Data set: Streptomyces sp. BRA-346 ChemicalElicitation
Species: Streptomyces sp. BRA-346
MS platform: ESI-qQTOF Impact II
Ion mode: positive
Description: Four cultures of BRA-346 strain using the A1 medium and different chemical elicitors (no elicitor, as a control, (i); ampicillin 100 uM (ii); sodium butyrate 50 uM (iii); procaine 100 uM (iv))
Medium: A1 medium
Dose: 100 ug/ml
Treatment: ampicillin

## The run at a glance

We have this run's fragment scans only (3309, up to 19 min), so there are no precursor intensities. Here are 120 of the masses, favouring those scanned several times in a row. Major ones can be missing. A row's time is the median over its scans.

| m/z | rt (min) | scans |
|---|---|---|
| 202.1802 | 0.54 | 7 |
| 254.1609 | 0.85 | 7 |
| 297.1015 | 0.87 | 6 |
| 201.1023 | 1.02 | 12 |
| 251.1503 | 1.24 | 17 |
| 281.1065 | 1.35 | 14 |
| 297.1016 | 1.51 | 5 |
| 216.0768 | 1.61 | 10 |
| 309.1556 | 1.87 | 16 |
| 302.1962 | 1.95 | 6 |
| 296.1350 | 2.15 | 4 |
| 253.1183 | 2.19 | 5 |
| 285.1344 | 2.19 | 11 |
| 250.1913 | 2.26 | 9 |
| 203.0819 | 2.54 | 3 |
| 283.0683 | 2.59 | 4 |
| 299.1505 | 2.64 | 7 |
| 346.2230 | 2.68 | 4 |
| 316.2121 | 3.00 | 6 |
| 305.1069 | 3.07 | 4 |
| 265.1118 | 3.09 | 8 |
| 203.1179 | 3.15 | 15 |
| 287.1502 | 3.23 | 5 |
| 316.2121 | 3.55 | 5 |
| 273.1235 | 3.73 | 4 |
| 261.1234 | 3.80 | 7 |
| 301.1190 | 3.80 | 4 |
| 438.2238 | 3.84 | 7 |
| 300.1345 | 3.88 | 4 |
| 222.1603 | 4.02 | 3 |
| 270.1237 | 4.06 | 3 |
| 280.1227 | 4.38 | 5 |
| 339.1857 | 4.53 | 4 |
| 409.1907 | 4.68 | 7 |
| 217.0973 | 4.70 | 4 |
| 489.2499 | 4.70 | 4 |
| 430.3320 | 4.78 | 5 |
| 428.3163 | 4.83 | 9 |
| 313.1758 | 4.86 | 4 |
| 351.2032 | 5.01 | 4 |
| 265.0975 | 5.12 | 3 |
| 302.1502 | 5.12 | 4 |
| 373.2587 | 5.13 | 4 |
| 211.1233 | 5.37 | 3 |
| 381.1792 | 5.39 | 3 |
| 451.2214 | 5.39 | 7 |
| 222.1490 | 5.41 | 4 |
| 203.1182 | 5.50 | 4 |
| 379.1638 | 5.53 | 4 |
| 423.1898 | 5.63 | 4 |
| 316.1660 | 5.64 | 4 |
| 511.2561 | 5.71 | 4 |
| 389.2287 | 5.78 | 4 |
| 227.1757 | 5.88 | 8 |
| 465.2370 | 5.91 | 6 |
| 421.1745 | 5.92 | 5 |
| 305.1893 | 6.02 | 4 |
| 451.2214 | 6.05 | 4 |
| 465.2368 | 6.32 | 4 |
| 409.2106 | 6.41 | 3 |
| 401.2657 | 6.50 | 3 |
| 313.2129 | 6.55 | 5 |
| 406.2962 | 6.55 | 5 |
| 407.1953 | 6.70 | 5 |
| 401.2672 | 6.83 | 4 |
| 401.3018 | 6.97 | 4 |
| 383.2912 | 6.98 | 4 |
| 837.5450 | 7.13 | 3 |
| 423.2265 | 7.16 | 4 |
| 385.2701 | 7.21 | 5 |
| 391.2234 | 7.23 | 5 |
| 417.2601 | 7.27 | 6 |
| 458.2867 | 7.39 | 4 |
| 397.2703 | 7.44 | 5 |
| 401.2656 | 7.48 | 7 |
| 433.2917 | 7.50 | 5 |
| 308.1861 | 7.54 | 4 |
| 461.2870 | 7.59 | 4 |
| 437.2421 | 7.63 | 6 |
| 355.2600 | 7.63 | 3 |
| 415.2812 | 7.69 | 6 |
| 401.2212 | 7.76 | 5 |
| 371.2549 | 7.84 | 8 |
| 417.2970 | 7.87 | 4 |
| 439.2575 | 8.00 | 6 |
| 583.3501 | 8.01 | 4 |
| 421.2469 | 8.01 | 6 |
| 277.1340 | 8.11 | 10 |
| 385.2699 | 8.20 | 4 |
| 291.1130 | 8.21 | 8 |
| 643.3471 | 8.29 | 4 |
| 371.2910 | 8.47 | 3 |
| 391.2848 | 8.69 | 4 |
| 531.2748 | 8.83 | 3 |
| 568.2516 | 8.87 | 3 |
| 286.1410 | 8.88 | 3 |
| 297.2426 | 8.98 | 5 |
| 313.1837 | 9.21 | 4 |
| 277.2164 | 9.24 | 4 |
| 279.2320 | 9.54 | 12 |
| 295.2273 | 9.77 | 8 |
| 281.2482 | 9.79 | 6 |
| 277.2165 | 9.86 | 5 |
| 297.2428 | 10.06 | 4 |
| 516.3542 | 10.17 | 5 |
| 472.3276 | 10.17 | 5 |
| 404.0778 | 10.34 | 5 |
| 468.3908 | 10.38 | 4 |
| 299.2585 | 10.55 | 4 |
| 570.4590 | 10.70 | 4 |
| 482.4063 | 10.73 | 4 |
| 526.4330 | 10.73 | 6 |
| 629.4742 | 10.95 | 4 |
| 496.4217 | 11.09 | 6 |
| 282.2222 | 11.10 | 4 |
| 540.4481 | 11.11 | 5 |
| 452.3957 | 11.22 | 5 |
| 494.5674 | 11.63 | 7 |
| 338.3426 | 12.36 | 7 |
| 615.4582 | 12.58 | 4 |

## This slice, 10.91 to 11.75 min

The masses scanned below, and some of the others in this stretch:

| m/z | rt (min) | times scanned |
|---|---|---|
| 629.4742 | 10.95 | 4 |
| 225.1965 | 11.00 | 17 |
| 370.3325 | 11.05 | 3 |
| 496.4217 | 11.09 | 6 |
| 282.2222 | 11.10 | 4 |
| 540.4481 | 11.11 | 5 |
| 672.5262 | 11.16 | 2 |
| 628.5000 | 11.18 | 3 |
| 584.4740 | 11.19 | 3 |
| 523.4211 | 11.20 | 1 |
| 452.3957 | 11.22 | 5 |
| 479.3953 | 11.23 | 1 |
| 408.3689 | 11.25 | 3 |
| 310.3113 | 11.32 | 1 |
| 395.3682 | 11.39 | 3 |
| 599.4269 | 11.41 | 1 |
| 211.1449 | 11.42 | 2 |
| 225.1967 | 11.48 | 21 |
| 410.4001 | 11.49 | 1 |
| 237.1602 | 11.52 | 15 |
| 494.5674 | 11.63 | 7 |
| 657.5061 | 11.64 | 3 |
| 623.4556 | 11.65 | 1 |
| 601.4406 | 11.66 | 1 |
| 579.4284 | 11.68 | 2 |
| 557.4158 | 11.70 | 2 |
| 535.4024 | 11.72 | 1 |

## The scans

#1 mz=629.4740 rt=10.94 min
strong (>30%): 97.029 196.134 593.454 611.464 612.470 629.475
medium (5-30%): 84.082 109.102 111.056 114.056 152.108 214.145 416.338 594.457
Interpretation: Neutral losses: H2O to 611.464, 2 H2O to 593.454. Small ions: 114.056 C5H8NO2+, 111.056 C5H7N2O+, 109.102 C8H13+, 97.029 C5H5O2+, 84.082 C5H10N+. Possible markers: 84.082 (lysine or pipecolate immonium). No confident formula. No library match.

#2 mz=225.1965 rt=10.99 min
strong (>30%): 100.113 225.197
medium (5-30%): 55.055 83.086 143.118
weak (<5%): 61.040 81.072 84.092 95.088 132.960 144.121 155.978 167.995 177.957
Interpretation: Dicyclohexylurea, O=C(NC1CCCCC1)NC1CCCCC1; C13H24N2O, [M+H]+. No standard was run. (p = 0.97).
Peaks: 225.197: C13H25N2O+ (precursor); 143.118: C7H15N2O+ (C6H10 lost); 100.113: C6H14N+ (C7H11NO lost); 83.086: C6H11+ (C7H14N2O lost); 55.055: C4H7+ (C9H18N2O lost)
Candidates for C13H24N2O [M+H]+, with the chance of each: Dicyclohexylurea, O=C(NC1CCCCC1)NC1CCCCC1, p=97%; other, p=3%

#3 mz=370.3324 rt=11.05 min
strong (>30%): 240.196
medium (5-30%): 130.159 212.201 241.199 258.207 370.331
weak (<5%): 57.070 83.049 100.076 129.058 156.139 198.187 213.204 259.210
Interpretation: C22H44NO3+; most likely C22H43NO3 as [M+H]+. No structure assigned. (p = 0.99).
Peaks: 370.331: C22H44NO3+ (precursor); 258.207: C14H28NO3+ (C8H16 lost); 240.196: C14H26NO2+ (C8H18O lost); 212.201: C13H26NO+ (C9H18O2 lost); 130.159: C8H20N+

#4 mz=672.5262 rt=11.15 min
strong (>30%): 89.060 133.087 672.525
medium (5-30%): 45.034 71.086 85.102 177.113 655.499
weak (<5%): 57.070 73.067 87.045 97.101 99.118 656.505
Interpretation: [M+NH4]+ of C34H70O11; a weak lead is CCCCCCCCCCCCCCOCCOCCOCCOCCOCCOCCOCCOCCOCCOCCO or something close to it. (p = 0.58).
Peaks: 672.525: C34H74NO11+ (precursor); 655.499: C34H71O11+ (NH3 lost); 177.113: C8H17O4+; 133.087: C6H13O3+; 89.060: C4H9O2+; 87.045: C4H7O2+; 85.102: C6H13+; 71.086: C5H11+; 45.034: C2H5O+

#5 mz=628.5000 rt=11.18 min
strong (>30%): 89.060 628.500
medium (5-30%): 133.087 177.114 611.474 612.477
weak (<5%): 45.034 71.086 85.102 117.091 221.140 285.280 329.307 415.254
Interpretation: C32H70NO10+; most likely C32H66O10 as [M+NH4]+. No structure assigned. (p = 0.95).
Peaks: 628.500: C32H70NO10+ (precursor); 611.474: C32H67O10+ (NH3 lost); 415.254: C18H39O10+; 329.307: C20H41O3+; 285.280: C18H37O2+; 221.140: C10H21O5+; 177.114: C8H17O4+; 133.087: C6H13O3+; 117.091: C6H13O2+; 89.060: C4H9O2+; 85.102: C6H13+; 71.086: C5H11+; 45.034: C2H5O+
Candidates for C32H66O10 [M+NH4]+, with the chance of each: CCCCCCCCCCCCCCOCCOCCOCCOCCOCCOCCOCCOCCOCCO, p=50%; other, p=50%

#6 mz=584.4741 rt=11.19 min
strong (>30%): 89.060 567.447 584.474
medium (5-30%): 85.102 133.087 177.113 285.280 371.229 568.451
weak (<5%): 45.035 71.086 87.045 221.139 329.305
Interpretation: [M+NH4]+ of C30H62O9; a weak lead is CCCCCCCCCCCCCCOCCOCCOCCOCCOCCOCCOCCOCCO or something close to it. (p = 0.62).
Peaks: 584.474: C30H66NO9+ (precursor); 567.447: C30H63O9+ (NH3 lost); 371.229: C16H35O9+; 285.280: C18H37O2+; 221.139: C10H21O5+; 177.113: C8H17O4+; 133.087: C6H13O3+; 89.060: C4H9O2+; 85.102: C6H13+; 71.086: C5H11+

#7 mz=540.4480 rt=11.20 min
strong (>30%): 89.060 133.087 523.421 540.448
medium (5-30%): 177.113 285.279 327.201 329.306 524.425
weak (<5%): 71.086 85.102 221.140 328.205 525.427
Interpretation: C28H62NO8+; most likely C28H58O8 as [M+NH4]+. No structure assigned. (p = 0.94). Likely class: Organooxygen compounds.
Peaks: 540.448: C28H62NO8+ (precursor); 523.421: C28H59O8+ (NH3 lost); 327.201: C14H31O8+; 285.279: C18H37O2+; 85.102: C6H13+
Candidates for C28H58O8 [M+NH4]+, with the chance of each: CCCCCCCCCCCCCCOCCOCCOCCOCCOCCOCCOCCO, p=52%; other, p=48%

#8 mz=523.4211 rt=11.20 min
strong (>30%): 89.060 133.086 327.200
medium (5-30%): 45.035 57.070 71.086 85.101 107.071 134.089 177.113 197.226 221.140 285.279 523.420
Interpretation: C28H59O8+; most likely C28H58O8 as [M+H]+. No structure assigned. (p = 0.95).
Peaks: 523.420: C28H59O8+ (precursor); 285.279: C18H37O2+; 107.071: C4H11O3+; 85.101: C6H13+; 71.086: C5H11+; 57.070: C4H9+; 45.035: C2H5O+
Candidates for C28H58O8 [M+H]+, with the chance of each: CCCCCCCCCCCCCCOCCOCCOCCOCCOCCOCCOCCO, p=47%; other, p=53%

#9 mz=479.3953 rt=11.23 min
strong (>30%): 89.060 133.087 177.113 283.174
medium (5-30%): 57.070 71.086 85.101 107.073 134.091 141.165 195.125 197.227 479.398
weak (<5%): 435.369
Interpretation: C26H55O7+; most likely C26H54O7 as [M+H]+. No structure assigned. (p = 0.96).
Peaks: 479.398: C26H55O7+ (precursor); 435.369: C24H51O6+ (C2H4O lost); 197.227: C14H29+; 195.125: C8H19O5+; 141.165: C10H21+; 85.101: C6H13+; 71.086: C5H11+; 57.070: C4H9+
Candidates for C26H54O7 [M+H]+, with the chance of each: 3,6,9,12,15,18-Hexaoxadotriacontan-1-ol, CCCCCCCCCCCCCCOCCOCCOCCOCCOCCOCCO, p=29%; CCCCCCCCCCCCC(C)OCCOCCOCCOCCOCCOCCO (in silico), p=5%; other, p=66%

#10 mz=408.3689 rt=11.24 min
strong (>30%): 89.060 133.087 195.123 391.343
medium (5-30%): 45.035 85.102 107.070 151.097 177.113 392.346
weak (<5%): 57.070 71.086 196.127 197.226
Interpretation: [M+NH4]+ of C22H46O5; a weak lead is 2-[2-[2-(2-tetradecoxyethoxy)ethoxy]ethoxy]ethanol, CCCCCCCCCCCCCCOCCOCCOCCOCCO or something close to it. (p = 0.68).
Peaks: 391.343: C22H47O5+ (NH3 lost); 195.123: C8H19O5+; 151.097: C6H15O4+; 107.070: C4H11O3+; 85.102: C6H13+; 71.086: C5H11+; 45.035: C2H5O+

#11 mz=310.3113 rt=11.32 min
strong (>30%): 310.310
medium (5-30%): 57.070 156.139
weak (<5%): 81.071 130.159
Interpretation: C20H40NO+; most likely C20H39NO as [M+H]+. No structure assigned. (p = 0.76).
Peaks: 310.310: C20H40NO+ (precursor); 156.139: C9H18NO+ (C11H22 lost); 130.159: C8H20N+ (C12H20O lost); 81.071: C6H9+; 57.070: C4H9+

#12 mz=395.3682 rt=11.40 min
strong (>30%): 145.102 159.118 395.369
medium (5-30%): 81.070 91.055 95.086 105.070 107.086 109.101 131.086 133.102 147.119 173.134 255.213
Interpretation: Tentative composition C29H47+. (p = 0.88). Likely class: Steroids and steroid derivatives.
Peaks: 395.369: C29H47+ (precursor); 255.213: C19H27+ (C10H20 lost); 173.134: C13H17+; 159.118: C12H15+; 145.102: C11H13+; 133.102: C10H13+; 131.086: C10H11+; 109.101: C8H13+; 107.086: C8H11+; 105.070: C8H9+; 95.086: C7H11+; 91.055: C7H7+; 81.070: C6H9+
Candidates, with the chance of each: Ikshusterol, CCC(CCC(C)C1CCC2C3C(O)C=C4CC(O)CCC4(C)C3CCC12C)C(C)C as [M+H-2H2O]+, p=19%; Stigmast-4-ene-3,6-diol, CCC(CCC(C)C1CCC2C3CC(O)C4=CC(O)CCC4(C)C3CCC12C)C(C)C as [M+H-2H2O]+, p=4%; CCC(CCC(C)C1CCC2C3C=CC4=CC=CCC4(C)C3CCC12C)C(C)C as [M+H]+, p=4%; other, p=73%

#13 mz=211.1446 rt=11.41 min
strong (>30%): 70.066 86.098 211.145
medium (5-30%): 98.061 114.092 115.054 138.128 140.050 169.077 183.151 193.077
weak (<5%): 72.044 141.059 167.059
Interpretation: Tentative: Cyclo(proline-leucine) (C11H18N2O2, [M+H]+), CC(C)CC1NC(=O)C2CCCN2C1=O, or a close isomer.
Peaks: 211.145: C11H19N2O2+ (precursor); 183.151: C10H19N2O+ (CO lost); 138.128: C9H16N+ (C2H3NO2 lost); 114.092: C6H12NO+ (C5H7NO lost); 98.061: C5H8NO+ (C6H11NO lost); 86.098: C5H12N+ (C6H7NO2 lost); 70.066: C4H8N+ (C7H11NO2 lost)

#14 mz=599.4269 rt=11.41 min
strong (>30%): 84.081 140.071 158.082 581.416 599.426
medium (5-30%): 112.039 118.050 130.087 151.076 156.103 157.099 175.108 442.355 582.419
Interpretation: Neutral losses: H2O to 581.416. Formula candidates: C32H59N2O8+, score 0.80. Top candidate: [M+H]+ of C32H58N2O8. Under C32H59N2O8+: assigned ions: 581.416 C32H57N2O7+, 442.355 C25H48NO5+, 175.108 C7H15N2O3+, 158.082 C7H12NO3+, 156.103 C8H14NO2+, 151.076 C9H11O2+, 140.071 C7H10NO2+, 130.087 C6H12NO2+, 118.050 C4H8NO3+, 112.039 C5H6NO2+, 84.081 C5H10N+. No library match.

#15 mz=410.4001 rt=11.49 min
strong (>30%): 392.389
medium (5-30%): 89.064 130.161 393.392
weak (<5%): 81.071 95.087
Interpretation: The ion is C26H52NO2+. A better scan would help confirm this. (p = 0.97).
Peaks: 392.389: C26H50NO+ (H2O lost); 81.071: C6H9+

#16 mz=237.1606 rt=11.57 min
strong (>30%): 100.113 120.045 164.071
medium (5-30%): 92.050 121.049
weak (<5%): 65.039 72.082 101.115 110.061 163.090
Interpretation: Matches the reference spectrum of Procaine. Formula C13H20N2O2, ion [M+H]+, structure CCN(CC)CCOC(=O)c1ccc(N)cc1. Stereochemistry is not determined.
Peaks: 164.071: C9H10NO2+ (C4H11N lost); 120.045: C7H6NO+ (C6H15NO lost); 100.113: C6H14N+ (C7H7NO2 lost); 92.050: C6H6N+ (C7H15NO2 lost); 72.082: C4H10N+ (C9H11NO2 lost)

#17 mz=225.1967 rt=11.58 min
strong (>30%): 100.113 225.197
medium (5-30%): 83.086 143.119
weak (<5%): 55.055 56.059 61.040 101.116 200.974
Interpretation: Dicyclohexylurea, O=C(NC1CCCCC1)NC1CCCCC1; C13H24N2O, [M+H]+. No standard was run. (p = 0.98).
Peaks: 225.197: C13H25N2O+ (precursor); 143.119: C7H15N2O+ (C6H10 lost); 100.113: C6H14N+ (C7H11NO lost); 83.086: C6H11+ (C7H14N2O lost); 55.055: C4H7+ (C9H18N2O lost)
Candidates for C13H24N2O [M+H]+, with the chance of each: Dicyclohexylurea, O=C(NC1CCCCC1)NC1CCCCC1, p=98%; other, p=2%

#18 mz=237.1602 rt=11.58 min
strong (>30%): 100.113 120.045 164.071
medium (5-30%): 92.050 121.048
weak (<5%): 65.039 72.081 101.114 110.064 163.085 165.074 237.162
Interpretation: C13H20N2O2, seen as [M+H]+. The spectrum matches Procaine, CCN(CC)CCOC(=O)c1ccc(N)cc1 (MSI level 2).
Peaks: 237.162: C13H21N2O2+ (precursor); 164.071: C9H10NO2+ (C4H11N lost); 120.045: C7H6NO+ (C6H15NO lost); 100.113: C6H14N+ (C7H7NO2 lost); 92.050: C6H6N+ (C7H15NO2 lost); 72.081: C4H10N+ (C9H11NO2 lost)

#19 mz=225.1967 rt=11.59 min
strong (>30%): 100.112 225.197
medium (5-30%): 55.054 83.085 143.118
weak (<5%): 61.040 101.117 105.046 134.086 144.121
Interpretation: Dicyclohexylurea, O=C(NC1CCCCC1)NC1CCCCC1; C13H24N2O, [M+H]+. No standard was run. (p = 0.98).
Peaks: 225.197: C13H25N2O+ (precursor); 143.118: C7H15N2O+ (C6H10 lost); 100.112: C6H14N+ (C7H11NO lost); 83.085: C6H11+ (C7H14N2O lost); 55.054: C4H7+ (C9H18N2O lost)
Candidates for C13H24N2O [M+H]+, with the chance of each: Dicyclohexylurea, O=C(NC1CCCCC1)NC1CCCCC1, p=98%; other, p=2%

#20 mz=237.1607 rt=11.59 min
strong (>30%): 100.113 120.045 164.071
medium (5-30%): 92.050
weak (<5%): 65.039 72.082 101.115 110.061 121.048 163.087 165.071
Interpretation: Neutral formula C13H20N2O2 ([M+H]+); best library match Procaine, SMILES CCN(CC)CCOC(=O)c1ccc(N)cc1.
Peaks: 164.071: C9H10NO2+ (C4H11N lost); 120.045: C7H6NO+ (C6H15NO lost); 100.113: C6H14N+ (C7H7NO2 lost); 92.050: C6H6N+ (C7H15NO2 lost); 72.082: C4H10N+ (C9H11NO2 lost)

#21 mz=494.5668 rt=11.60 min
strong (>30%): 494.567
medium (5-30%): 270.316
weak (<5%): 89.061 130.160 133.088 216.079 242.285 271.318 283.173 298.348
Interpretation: The ion is C34H72N+. (p = 0.99).
Peaks: 494.567: C34H72N+ (precursor); 298.348: C20H44N+ (C14H28 lost); 270.316: C18H40N+; 242.285: C16H36N+; 130.160: C8H20N+

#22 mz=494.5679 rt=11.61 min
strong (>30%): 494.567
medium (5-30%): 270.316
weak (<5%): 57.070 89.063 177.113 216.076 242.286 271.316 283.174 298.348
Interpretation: The ion is C34H72N+. (p = 0.99).
Peaks: 494.567: C34H72N+ (precursor); 298.348: C20H44N+ (C14H28 lost); 270.316: C18H40N+; 242.286: C16H36N+; 57.070: C4H9+

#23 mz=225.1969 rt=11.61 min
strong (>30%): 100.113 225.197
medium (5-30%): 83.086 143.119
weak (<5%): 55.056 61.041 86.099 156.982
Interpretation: Dicyclohexylurea, O=C(NC1CCCCC1)NC1CCCCC1; C13H24N2O, [M+H]+. No standard was run. (p = 0.98).
Peaks: 225.197: C13H25N2O+ (precursor); 143.119: C7H15N2O+ (C6H10 lost); 100.113: C6H14N+ (C7H11NO lost); 83.086: C6H11+ (C7H14N2O lost)
Candidates for C13H24N2O [M+H]+, with the chance of each: Dicyclohexylurea, O=C(NC1CCCCC1)NC1CCCCC1, p=98%; other, p=2%

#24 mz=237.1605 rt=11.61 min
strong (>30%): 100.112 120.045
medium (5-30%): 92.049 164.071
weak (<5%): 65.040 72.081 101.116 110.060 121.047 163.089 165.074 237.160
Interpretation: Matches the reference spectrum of Procaine. Formula C13H20N2O2, ion [M+H]+, structure CCN(CC)CCOC(=O)c1ccc(N)cc1.
Peaks: 237.160: C13H21N2O2+ (precursor); 164.071: C9H10NO2+ (C4H11N lost); 120.045: C7H6NO+ (C6H15NO lost); 100.112: C6H14N+ (C7H7NO2 lost); 92.049: C6H6N+ (C7H15NO2 lost); 72.081: C4H10N+ (C9H11NO2 lost)

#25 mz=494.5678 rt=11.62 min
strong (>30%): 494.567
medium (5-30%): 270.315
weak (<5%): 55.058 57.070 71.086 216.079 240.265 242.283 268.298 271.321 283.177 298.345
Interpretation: Small ions: 71.086 C5H11+, 57.070 C4H9+. No confident formula. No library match.

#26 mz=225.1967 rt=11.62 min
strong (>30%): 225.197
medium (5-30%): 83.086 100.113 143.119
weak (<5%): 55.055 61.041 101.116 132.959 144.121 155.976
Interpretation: Dicyclohexylurea, O=C(NC1CCCCC1)NC1CCCCC1; C13H24N2O, [M+H]+. No standard was run. (p = 0.98). Likely class: Organic carbonic acids and derivatives.
Peaks: 225.197: C13H25N2O+ (precursor); 143.119: C7H15N2O+ (C6H10 lost); 100.113: C6H14N+ (C7H11NO lost); 83.086: C6H11+ (C7H14N2O lost); 55.055: C4H7+ (C9H18N2O lost)
Candidates for C13H24N2O [M+H]+, with the chance of each: Dicyclohexylurea, O=C(NC1CCCCC1)NC1CCCCC1, p=98%; other, p=2%

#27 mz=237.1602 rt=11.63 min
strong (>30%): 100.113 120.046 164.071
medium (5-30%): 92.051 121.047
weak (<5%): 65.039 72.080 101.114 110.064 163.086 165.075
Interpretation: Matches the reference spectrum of Procaine. Formula C13H20N2O2, ion [M+H]+, structure CCN(CC)CCOC(=O)c1ccc(N)cc1. No standard was run, so an isomer is possible.
Peaks: 164.071: C9H10NO2+ (C4H11N lost); 120.046: C7H6NO+ (C6H15NO lost); 100.113: C6H14N+ (C7H7NO2 lost); 92.051: C6H6N+ (C7H15NO2 lost); 72.080: C4H10N+ (C9H11NO2 lost)

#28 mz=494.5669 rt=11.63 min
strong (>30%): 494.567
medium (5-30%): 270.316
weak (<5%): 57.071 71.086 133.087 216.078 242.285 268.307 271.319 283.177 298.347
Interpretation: The ion is C34H72N+. (p = 0.99).
Peaks: 494.567: C34H72N+ (precursor); 298.347: C20H44N+ (C14H28 lost); 270.316: C18H40N+; 242.285: C16H36N+; 71.086: C5H11+

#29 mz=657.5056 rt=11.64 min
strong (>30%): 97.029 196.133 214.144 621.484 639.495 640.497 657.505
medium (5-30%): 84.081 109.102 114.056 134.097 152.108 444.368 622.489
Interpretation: Neutral losses: H2O to 639.495, 2 H2O to 621.484. Formula candidates: C36H69N2O8+, score 0.84. Top candidate: [M+H]+ of C36H68N2O8. Under C36H69N2O8+: fragment formulas: 639.495 C36H67N2O7+, 621.484 C36H65N2O6+, 444.368 C25H50NO5+, 214.144 C11H20NO3+, 196.133 C11H18NO2+, 152.108 C9H14NO+, 134.097 C9H12N+, 114.056 C5H8NO2+, 109.102 C8H13+, 97.029 C5H5O2+, 84.081 C5H10N+. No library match.

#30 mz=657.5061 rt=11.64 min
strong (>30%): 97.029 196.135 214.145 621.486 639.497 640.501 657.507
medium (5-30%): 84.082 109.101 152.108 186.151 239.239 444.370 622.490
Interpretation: Best formula C36H68N2O8 as [M+H]+; not identified further.
Peaks: 657.507: C36H69N2O8+ (precursor); 639.497: C36H67N2O7+ (H2O lost); 621.486: C36H65N2O6+ (2 H2O lost); 444.370: C25H50NO5+; 239.239: C16H31O+; 214.145: C11H20NO3+; 196.135: C11H18NO2+; 186.151: C10H20NO2+; 152.108: C9H14NO+; 109.101: C8H13+; 97.029: C5H5O2+; 84.082: C5H10N+

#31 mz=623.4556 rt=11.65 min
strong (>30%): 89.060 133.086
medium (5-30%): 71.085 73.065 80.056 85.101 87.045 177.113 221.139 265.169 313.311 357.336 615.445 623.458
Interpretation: Small ions: 89.060 C4H9O2+, 87.045 C4H7O2+, 85.101 C6H13+, 73.065 C4H9O+, 71.085 C5H11+. Possible markers: 89.060 (polyethylene glycol unit). No confident formula. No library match.

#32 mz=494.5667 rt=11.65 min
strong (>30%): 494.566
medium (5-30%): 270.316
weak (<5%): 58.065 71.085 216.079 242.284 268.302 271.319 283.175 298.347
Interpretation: The ion is C34H72N+. (p = 0.99).
Peaks: 494.566: C34H72N+ (precursor); 298.347: C20H44N+ (C14H28 lost); 270.316: C18H40N+; 268.302: C18H38N+; 58.065: C3H8N+

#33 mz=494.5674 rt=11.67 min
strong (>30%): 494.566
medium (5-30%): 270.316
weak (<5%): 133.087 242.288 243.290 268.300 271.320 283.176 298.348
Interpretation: The ion is C34H72N+. (p = 0.99). Likely class: Organonitrogen compounds.
Peaks: 494.566: C34H72N+ (precursor); 298.348: C20H44N+ (C14H28 lost); 270.316: C18H40N+; 268.300: C18H38N+

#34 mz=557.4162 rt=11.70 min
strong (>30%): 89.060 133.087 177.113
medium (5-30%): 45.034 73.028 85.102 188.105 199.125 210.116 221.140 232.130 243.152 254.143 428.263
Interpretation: Small ions: 133.087 C6H13O3+, 89.060 C4H9O2+, 85.102 C6H13+, 73.028 C3H5O2+, 45.034 C2H5O+. Possible markers: 133.087 (polyethylene glycol unit), 89.060 (polyethylene glycol unit). No confident formula. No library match.

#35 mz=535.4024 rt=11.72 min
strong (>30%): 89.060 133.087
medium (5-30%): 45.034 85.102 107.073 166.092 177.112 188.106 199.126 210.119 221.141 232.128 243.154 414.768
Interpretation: Small ions: 133.087 C6H13O3+, 89.060 C4H9O2+, 85.102 C6H13+, 45.034 C2H5O+. Possible markers: 133.087 (polyethylene glycol unit), 89.060 (polyethylene glycol unit). No confident formula. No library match.

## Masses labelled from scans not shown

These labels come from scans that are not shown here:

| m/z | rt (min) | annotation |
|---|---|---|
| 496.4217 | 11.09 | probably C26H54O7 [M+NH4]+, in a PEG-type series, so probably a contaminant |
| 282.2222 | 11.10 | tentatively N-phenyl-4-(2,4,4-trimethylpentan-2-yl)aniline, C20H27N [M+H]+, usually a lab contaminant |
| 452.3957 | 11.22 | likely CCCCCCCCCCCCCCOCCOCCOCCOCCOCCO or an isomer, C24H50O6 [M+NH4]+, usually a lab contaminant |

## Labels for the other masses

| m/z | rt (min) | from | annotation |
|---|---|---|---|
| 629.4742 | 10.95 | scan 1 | not assigned |
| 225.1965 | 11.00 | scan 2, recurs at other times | Dicyclohexylurea, C13H24N2O [M+H]+, usually a lab contaminant (perhaps background, or a peak's tail) |
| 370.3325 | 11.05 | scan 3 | probably C22H43NO3 [M+H]+ |
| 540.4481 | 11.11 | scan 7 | probably C28H58O8 [M+NH4]+, in a PEG-type series, so probably a contaminant |
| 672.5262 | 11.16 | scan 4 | tentatively CCCCCCCCCCCCCCOCCOCCOCCOCCOCCOCCOCCOCCOCCOCCO or an isomer, C34H70O11 [M+NH4]+, usually a lab contaminant |
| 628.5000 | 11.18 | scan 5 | probably C32H66O10 [M+NH4]+, in a PEG-type series, so probably a contaminant |
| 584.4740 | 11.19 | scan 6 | tentatively CCCCCCCCCCCCCCOCCOCCOCCOCCOCCOCCOCCOCCO or an isomer, C30H62O9 [M+NH4]+, usually a lab contaminant |
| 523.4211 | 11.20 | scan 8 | probably C28H58O8 [M+H]+ |
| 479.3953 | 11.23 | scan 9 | probably C26H54O7 [M+H]+ |
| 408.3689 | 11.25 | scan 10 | tentatively 2-[2-[2-(2-tetradecoxyethoxy)ethoxy]ethoxy]ethanol or an isomer, C22H46O5 [M+NH4]+, usually a lab contaminant |
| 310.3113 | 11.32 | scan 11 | probably C20H39NO [M+H]+ |
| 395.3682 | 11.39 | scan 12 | tentatively C29H47+ |
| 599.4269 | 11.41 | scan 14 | not assigned |
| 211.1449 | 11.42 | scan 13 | tentatively Cyclo(proline-leucine) or an isomer, C11H18N2O2 [M+H]+ |
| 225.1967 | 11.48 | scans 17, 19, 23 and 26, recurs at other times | Dicyclohexylurea, C13H24N2O [M+H]+, usually a lab contaminant (perhaps background, or a peak's tail) |
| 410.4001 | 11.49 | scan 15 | probably C26H52NO2+ |
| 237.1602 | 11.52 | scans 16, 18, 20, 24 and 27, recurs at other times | putatively Procaine, C13H20N2O2 [M+H]+ (perhaps background, or a peak's tail) |
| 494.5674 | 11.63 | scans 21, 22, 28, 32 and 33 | C34H72N+ |
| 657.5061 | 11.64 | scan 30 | probably C36H68N2O8 [M+H]+ |
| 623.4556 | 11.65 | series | likely a PEG-type polymer or detergent, in a series 44.026 Da apart in neutral mass |
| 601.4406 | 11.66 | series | likely a PEG-type polymer or detergent, in a series 44.026 Da apart in neutral mass |
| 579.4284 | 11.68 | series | likely a PEG-type polymer or detergent, in a series 44.026 Da apart in neutral mass |
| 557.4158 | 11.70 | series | likely a PEG-type polymer or detergent, in a series 44.026 Da apart in neutral mass |
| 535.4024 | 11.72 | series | likely a PEG-type polymer or detergent, in a series 44.026 Da apart in neutral mass |